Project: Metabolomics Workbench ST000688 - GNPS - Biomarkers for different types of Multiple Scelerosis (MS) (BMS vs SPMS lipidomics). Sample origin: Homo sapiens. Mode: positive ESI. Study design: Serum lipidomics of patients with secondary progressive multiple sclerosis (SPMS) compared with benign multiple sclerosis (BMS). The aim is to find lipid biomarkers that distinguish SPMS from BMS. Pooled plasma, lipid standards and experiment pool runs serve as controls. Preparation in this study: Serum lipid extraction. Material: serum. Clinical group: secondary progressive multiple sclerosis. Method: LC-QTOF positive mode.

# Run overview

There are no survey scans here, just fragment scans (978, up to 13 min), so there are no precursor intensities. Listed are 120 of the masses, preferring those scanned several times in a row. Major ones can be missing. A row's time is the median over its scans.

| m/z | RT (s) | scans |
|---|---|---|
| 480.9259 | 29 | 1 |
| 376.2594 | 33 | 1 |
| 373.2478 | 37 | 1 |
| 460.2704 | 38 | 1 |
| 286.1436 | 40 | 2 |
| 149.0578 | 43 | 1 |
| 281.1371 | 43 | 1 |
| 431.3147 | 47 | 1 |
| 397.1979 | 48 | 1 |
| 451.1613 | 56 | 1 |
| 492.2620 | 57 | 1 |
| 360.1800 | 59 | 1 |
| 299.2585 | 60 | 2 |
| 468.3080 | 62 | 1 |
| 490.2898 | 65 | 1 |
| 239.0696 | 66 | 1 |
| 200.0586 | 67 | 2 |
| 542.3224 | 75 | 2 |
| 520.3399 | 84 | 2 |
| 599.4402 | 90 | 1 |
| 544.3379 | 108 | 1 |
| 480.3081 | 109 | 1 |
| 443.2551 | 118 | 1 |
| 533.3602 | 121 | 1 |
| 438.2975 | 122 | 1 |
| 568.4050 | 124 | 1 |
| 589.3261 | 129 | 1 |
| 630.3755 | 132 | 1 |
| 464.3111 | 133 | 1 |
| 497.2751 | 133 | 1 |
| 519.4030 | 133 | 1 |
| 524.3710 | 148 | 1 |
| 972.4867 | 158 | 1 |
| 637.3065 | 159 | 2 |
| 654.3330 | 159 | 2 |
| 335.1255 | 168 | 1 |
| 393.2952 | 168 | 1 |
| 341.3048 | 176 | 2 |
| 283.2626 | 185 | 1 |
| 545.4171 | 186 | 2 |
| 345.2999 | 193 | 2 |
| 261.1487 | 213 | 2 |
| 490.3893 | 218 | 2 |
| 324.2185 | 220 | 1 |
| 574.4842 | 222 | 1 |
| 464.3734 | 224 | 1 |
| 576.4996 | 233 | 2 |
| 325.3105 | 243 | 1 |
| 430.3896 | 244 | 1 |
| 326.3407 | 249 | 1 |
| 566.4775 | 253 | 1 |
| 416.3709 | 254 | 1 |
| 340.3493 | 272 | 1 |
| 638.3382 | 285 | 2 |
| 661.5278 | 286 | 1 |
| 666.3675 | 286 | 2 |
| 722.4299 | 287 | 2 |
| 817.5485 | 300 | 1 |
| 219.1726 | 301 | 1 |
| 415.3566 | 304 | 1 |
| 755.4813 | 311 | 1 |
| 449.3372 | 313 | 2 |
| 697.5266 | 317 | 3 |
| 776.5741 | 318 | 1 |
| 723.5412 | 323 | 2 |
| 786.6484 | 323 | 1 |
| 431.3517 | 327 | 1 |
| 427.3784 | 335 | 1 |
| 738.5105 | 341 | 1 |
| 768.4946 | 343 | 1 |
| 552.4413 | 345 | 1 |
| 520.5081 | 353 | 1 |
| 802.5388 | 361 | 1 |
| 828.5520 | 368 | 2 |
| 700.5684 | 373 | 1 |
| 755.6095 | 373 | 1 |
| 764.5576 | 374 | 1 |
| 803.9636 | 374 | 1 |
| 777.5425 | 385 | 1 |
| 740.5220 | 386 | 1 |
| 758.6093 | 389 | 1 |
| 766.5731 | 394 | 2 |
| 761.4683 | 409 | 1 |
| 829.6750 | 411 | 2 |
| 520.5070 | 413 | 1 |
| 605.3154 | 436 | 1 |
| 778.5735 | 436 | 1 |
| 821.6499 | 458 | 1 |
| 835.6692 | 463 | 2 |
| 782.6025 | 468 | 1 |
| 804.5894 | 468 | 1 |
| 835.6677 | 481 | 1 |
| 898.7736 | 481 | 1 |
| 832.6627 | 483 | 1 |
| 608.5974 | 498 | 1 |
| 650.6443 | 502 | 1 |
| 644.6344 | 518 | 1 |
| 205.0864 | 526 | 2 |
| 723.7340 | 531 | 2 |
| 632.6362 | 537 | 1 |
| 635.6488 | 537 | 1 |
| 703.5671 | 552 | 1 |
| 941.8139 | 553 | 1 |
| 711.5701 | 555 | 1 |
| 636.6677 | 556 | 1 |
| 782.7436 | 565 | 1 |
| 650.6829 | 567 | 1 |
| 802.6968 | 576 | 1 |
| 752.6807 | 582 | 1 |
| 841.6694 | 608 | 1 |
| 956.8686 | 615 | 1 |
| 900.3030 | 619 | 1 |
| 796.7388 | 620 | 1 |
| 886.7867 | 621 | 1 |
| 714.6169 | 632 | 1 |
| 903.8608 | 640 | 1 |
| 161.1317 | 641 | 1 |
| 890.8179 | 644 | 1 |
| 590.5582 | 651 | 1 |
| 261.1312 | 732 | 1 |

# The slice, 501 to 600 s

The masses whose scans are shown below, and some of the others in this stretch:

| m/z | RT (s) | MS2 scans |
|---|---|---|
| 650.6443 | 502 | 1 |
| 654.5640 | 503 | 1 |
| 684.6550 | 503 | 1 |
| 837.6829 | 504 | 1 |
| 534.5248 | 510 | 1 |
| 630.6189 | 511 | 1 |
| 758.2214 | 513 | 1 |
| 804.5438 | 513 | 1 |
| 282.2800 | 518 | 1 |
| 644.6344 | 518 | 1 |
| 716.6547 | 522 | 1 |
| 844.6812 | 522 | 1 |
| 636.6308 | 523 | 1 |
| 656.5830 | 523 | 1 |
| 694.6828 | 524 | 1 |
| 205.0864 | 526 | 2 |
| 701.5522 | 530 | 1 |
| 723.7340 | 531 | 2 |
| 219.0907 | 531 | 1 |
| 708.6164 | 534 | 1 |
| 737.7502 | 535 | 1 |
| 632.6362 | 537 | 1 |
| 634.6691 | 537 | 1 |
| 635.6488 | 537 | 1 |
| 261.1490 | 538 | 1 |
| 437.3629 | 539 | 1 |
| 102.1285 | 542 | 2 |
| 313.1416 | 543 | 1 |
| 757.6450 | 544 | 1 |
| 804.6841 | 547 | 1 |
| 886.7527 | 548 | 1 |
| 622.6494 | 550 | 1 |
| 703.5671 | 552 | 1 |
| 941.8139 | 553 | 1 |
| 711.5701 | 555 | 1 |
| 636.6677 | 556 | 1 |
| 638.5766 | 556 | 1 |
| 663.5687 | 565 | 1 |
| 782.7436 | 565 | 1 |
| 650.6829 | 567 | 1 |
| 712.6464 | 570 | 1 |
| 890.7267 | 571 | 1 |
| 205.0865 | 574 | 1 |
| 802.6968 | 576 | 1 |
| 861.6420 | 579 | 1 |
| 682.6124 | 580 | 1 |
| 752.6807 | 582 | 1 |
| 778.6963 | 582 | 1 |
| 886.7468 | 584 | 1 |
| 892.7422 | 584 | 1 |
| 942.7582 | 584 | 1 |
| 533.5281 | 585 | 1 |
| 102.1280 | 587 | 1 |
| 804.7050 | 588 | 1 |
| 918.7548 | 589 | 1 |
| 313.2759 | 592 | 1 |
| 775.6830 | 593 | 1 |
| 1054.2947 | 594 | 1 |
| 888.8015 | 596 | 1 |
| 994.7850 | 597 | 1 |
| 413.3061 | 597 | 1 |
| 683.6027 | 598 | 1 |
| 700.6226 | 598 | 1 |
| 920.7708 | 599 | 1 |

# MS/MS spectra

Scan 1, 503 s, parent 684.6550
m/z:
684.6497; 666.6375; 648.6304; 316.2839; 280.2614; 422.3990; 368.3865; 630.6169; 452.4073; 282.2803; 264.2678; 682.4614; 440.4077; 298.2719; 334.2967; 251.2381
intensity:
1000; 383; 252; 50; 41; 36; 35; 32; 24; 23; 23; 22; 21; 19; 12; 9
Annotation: Losses from the precursor: 2 H2O to 648.6304. Fragments: 666.6375 C42H84NO4+, 648.6304 C42H82NO3+, 316.2839 C18H38NO3+. Tentatively the lipid Cer 42:0;O4 (C42H85NO5, [M+H]+). Confidence 0.56.

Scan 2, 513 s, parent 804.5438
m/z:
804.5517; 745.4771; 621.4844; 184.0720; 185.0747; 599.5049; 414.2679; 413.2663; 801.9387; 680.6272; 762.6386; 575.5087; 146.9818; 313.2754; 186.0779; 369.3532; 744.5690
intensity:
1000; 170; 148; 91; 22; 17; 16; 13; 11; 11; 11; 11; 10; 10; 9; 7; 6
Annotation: C44H80NNaO8P+; most likely C44H80NO8P as [M+Na]+. No structure assigned. Confidence 0.71. Class: Glycerophospholipids.

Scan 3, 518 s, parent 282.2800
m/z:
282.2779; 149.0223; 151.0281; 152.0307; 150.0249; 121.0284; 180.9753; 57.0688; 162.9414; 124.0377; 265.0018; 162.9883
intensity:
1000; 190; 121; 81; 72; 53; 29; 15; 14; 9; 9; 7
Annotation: Tentative composition C18H36NO+.

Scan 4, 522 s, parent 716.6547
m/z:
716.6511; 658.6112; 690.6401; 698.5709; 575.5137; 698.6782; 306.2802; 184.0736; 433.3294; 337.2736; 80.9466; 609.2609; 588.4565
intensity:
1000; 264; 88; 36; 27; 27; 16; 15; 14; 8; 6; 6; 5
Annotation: Tentative formulas, best first: C46H86NO4+, score 0.68. Assuming C46H86NO4+: fragments: 690.6401 C44H84NO4+, 658.6112 C43H80NO3+, 433.3294 C27H45O4+, 306.2802 C20H36NO+.

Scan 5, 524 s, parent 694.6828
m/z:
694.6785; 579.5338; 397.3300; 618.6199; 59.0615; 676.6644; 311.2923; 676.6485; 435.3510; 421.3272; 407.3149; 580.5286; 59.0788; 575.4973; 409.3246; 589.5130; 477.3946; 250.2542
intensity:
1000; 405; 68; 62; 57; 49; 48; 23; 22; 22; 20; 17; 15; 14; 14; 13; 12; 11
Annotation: Reads as inorganic or metal-containing ion. A better scan would help confirm this. Confidence 0.78.

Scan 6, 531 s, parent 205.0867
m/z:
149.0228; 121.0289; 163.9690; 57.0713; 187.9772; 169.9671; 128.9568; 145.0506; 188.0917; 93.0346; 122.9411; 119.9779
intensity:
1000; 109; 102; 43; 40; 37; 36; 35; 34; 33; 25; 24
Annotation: Losses from the precursor: C4H8 to 149.0228. Fragment formulas: 149.0228 C8H5O3+, 121.0289 C7H5O2+. [M+H-H2O]+ of C12H14O4; probably Monobutyl phthalate, CCCCOC(=O)c1ccccc1C(=O)O or a near isomer. Confidence 0.82. Class: Benzene and substituted derivatives.
Chance of each structure for C12H14O4 [M+H-H2O]+: Monobutyl phthalate, CCCCOC(=O)c1ccccc1C(=O)O 40% | other 60%

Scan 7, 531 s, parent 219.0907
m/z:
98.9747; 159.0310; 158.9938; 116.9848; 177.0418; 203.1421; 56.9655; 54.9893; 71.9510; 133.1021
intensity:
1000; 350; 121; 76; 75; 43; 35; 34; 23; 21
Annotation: Reads as metal adduct ion. Confidence 0.71.

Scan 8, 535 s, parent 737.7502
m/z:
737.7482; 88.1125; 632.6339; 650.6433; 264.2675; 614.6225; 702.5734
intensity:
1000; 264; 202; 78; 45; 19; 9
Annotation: Small ions: 88.1125 C5H14N+. Tentative formulas, best first: C47H97N2O3+, score 0.31.

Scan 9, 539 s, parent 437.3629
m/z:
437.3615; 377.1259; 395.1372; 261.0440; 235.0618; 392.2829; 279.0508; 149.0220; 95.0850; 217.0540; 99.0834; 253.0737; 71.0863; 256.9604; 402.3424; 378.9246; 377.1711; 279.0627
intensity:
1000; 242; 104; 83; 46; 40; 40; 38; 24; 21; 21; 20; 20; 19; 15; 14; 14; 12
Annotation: Small ions: 95.0850 C7H11+, 71.0863 C5H11+.

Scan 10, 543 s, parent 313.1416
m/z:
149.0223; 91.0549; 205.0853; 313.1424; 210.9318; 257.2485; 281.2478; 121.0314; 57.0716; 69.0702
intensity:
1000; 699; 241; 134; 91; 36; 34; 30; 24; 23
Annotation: [M+H]+ of C19H20O4; probably Benzyl butyl phthalate, CCCCOC(=O)c1ccccc1C(=O)OCc1ccccc1 or a near isomer. Confidence 0.81. Class: Benzene and substituted derivatives.
Chance of each structure for C19H20O4 [M+H]+: Benzyl butyl phthalate, CCCCOC(=O)c1ccccc1C(=O)OCc1ccccc1 45% | other 55%

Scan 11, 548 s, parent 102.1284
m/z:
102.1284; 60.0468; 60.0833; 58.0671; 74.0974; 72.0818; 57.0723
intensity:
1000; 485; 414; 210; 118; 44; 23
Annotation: Losses from the precursor: C2H4 to 74.0974. Tentative composition C6H16N+.

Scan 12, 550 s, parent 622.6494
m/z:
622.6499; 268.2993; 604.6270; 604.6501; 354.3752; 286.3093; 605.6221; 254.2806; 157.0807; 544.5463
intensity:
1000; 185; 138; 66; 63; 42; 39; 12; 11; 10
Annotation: Losses from the precursor: NH3 to 605.6221. Composition C41H84NO2+; not identified further. A better scan would help confirm this.

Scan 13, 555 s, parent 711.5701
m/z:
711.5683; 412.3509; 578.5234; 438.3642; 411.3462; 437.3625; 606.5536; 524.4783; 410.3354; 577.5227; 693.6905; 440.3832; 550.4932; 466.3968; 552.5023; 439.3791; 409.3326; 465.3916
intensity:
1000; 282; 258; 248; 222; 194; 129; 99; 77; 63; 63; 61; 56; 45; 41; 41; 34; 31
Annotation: Composition C47H76NaO3+; not identified further. This ion alone may not settle the call.

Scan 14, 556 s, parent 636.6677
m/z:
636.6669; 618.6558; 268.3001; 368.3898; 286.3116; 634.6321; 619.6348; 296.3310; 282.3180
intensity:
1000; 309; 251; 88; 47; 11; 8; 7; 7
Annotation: Losses from the precursor: H2O to 618.6558. Fragments: 618.6558 C42H84NO+, 368.3898 C24H50NO+, 286.3116 C18H40NO+, 268.3001 C18H38N+. [M+H]+ of C42H85NO2; a weak lead is N-[(2S,3R)-3-hydroxyoctadecan-2-yl]tetracosanamide, CCCCCCCCCCCCCCCCCCCCCCCC(=O)NC(C)C(O)CCCCCCCCCCCCCCC or something close to it. Confidence 0.53.

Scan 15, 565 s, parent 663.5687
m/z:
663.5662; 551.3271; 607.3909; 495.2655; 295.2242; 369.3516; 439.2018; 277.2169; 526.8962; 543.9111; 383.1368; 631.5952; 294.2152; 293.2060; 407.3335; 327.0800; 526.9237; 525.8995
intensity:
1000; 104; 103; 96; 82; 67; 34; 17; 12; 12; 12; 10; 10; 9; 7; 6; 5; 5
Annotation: C45H75O3+; most likely C45H74O3 as [M+H]+. No structure assigned.

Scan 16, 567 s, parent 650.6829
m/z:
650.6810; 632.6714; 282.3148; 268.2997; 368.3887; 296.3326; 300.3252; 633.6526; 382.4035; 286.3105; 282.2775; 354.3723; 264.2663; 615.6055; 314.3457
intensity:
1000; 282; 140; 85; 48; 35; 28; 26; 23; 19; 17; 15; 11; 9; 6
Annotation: Losses from the precursor: H2O to 632.6714. C43H88NO2+; most likely C43H87NO2 as [M+H]+. No structure assigned. A better scan would help confirm this. Confidence 0.87.
Chance of each structure for C43H87NO2 [M+H]+: CCCCCCCCCCCCCCCCCCCCCCCC(=O)NC(CC)C(O)CCCCCCCCCCCCCCC (in silico) 7% | CCCCCCCCCCCCCCCCCCCCCCCC(=O)NC(C)C(O)CCCCCCCCCCCCCCCC (in silico) 6% | other 87%

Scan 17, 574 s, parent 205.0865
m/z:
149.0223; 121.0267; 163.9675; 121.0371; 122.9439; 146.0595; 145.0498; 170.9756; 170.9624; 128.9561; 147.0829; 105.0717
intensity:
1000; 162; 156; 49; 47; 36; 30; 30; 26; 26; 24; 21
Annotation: [M+H-H2O]+ of C12H14O4; probably Monobutyl phthalate, CCCCOC(=O)c1ccccc1C(=O)O or a near isomer. Confidence 0.81. Class: Benzene and substituted derivatives.
Chance of each structure for C12H14O4 [M+H-H2O]+: Monobutyl phthalate, CCCCOC(=O)c1ccccc1C(=O)O 40% | other 60%

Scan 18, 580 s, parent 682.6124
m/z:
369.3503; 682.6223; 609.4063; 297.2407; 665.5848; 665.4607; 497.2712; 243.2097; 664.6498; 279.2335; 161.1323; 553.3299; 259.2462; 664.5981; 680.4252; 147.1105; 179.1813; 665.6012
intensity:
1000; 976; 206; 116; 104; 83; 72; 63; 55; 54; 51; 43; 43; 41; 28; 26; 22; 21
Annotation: Losses from the precursor: NH3 to 665.5848. Small ions: 161.1323 C12H17+.

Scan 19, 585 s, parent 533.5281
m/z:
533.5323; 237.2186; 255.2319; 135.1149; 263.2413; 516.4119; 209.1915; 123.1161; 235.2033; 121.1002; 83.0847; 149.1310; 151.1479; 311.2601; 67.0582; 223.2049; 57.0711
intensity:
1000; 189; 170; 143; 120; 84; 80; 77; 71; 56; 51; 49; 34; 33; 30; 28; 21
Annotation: Small ions: 151.1479 C11H19+, 123.1161 C9H15+, 121.1002 C9H13+, 83.0847 C6H11+.

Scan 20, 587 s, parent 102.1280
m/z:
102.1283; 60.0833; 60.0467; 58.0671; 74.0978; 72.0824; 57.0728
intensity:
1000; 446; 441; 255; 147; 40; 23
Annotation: Tentative composition C6H16N+.

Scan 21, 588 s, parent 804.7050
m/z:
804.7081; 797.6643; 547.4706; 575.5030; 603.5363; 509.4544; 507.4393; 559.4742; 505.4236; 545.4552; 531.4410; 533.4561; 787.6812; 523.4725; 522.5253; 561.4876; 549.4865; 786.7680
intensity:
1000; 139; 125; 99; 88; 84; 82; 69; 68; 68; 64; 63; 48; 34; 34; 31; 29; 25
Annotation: Fragments: 603.5363 C39H71O4+, 575.5030 C37H67O4+, 547.4706 C35H63O4+. Composition C50H94NO6+; not identified further. Confidence 0.99. Class: Glycerolipids.

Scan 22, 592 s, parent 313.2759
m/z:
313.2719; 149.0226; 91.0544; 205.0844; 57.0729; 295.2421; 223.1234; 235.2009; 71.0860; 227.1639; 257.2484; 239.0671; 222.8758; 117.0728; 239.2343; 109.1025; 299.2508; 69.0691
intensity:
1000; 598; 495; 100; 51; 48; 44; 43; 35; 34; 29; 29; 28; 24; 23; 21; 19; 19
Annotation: Small ions: 91.0544 C7H7+, 71.0860 C5H11+. Commonly read as 91.0544 (benzyl or tropylium), though other structures fit.

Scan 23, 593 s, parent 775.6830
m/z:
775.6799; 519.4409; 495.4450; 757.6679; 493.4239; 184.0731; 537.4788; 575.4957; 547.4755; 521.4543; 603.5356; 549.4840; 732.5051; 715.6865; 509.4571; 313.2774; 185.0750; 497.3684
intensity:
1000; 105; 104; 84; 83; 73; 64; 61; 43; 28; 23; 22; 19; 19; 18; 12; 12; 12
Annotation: Losses from the precursor: H2O to 757.6679.

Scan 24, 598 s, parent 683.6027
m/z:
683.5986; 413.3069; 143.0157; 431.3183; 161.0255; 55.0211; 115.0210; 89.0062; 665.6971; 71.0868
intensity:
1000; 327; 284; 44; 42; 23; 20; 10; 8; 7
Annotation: [M+H]+ of C42H82O4S; a weak lead is octadecyl 3-(3-octadecoxy-3-oxopropyl)sulfanylpropanoate, CCCCCCCCCCCCCCCCCCOC(=O)CCSCCC(=O)OCCCCCCCCCCCCCCCCCC or something close to it. Confidence 0.61.

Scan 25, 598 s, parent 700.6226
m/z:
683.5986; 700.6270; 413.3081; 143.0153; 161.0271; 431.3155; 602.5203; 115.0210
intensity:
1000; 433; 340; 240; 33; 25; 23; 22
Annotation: Fragment formulas: 683.5986 C42H83O4S+, 143.0153 C6H7O2S+. [M+NH4]+ of C42H82O4S; a weak lead is octadecyl 3-(3-octadecoxy-3-oxopropyl)sulfanylpropanoate, CCCCCCCCCCCCCCCCCCOC(=O)CCSCCC(=O)OCCCCCCCCCCCCCCCCCC or something close to it. Confidence 0.52.

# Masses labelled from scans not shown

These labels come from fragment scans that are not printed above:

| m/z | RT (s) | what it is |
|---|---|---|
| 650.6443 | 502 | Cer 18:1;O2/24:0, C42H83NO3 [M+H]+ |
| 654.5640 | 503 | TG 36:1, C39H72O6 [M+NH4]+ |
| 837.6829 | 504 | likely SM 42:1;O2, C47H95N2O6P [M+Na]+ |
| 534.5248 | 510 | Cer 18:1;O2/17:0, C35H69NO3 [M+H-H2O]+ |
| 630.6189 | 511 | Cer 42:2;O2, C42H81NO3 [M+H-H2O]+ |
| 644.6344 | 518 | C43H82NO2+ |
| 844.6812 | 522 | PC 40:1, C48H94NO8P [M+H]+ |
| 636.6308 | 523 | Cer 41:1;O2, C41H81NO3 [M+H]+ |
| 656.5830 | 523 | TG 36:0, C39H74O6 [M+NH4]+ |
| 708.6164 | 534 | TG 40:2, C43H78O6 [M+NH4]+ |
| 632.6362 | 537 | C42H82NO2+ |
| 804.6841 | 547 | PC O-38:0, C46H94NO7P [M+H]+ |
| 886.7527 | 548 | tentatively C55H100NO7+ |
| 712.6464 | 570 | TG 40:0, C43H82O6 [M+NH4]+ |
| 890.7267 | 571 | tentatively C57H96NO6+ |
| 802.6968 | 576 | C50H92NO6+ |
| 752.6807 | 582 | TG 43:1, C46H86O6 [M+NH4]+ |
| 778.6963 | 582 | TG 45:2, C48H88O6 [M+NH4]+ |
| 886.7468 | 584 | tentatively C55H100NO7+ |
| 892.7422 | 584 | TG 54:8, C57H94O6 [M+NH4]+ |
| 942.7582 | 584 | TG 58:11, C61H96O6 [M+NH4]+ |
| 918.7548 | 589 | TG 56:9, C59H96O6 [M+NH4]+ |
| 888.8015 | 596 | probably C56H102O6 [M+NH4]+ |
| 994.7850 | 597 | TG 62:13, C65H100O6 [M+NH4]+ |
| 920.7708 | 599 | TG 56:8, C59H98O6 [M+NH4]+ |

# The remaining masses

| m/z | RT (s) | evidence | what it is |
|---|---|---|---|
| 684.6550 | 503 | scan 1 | tentatively Cer 42:0;O4, C42H85NO5 [M+H]+ |
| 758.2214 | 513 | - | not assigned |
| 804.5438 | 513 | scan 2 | probably C44H80NO8P [M+Na]+ |
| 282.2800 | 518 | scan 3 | tentatively C18H36NO+ |
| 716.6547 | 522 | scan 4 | not assigned |
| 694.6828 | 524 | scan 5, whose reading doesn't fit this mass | not assigned |
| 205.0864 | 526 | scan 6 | likely Monobutyl phthalate or an isomer, C12H14O4 [M+H-H2O]+, usually a lab contaminant |
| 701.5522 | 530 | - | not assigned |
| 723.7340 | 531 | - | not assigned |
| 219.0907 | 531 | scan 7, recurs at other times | probably a metal adduct ion (perhaps background, or a peak's tail) |
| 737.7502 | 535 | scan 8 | not assigned |
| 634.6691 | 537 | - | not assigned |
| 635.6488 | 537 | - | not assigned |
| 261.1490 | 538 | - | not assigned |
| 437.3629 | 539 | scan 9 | not assigned |
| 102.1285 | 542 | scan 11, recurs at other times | tentatively C6H16N+ (perhaps background, or a peak's tail) |
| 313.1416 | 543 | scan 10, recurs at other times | likely Benzyl butyl phthalate or an isomer, C19H20O4 [M+H]+, usually a lab contaminant (perhaps background, or a peak's tail) |
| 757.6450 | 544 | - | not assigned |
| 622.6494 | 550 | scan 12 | probably C41H84NO2+ |
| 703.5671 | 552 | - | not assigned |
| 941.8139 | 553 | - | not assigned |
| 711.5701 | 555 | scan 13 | probably C47H76NaO3+ |
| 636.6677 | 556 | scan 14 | tentatively N-[(2S,3R)-3-hydroxyoctadecan-2-yl]tetracosanamide or an isomer, C42H85NO2 [M+H]+ |
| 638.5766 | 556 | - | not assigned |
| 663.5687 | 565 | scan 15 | probably C45H74O3 [M+H]+ |
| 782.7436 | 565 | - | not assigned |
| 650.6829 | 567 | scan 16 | probably C43H87NO2 [M+H]+ |
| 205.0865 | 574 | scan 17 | likely Monobutyl phthalate or an isomer, C12H14O4 [M+H-H2O]+, usually a lab contaminant |
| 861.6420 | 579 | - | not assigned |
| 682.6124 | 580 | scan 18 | not assigned |
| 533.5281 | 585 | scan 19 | not assigned |
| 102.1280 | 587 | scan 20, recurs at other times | tentatively C6H16N+ (perhaps background, or a peak's tail) |
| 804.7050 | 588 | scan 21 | C50H94NO6+ |
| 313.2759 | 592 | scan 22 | not assigned |
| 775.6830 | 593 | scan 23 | not assigned |
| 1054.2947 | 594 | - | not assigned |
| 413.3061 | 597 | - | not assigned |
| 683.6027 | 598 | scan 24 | tentatively octadecyl 3-(3-octadecoxy-3-oxopropyl)sulfanylpropanoate or an isomer, C42H82O4S [M+H]+, usually a lab contaminant |
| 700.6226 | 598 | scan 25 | tentatively octadecyl 3-(3-octadecoxy-3-oxopropyl)sulfanylpropanoate or an isomer, C42H82O4S [M+NH4]+, usually a lab contaminant |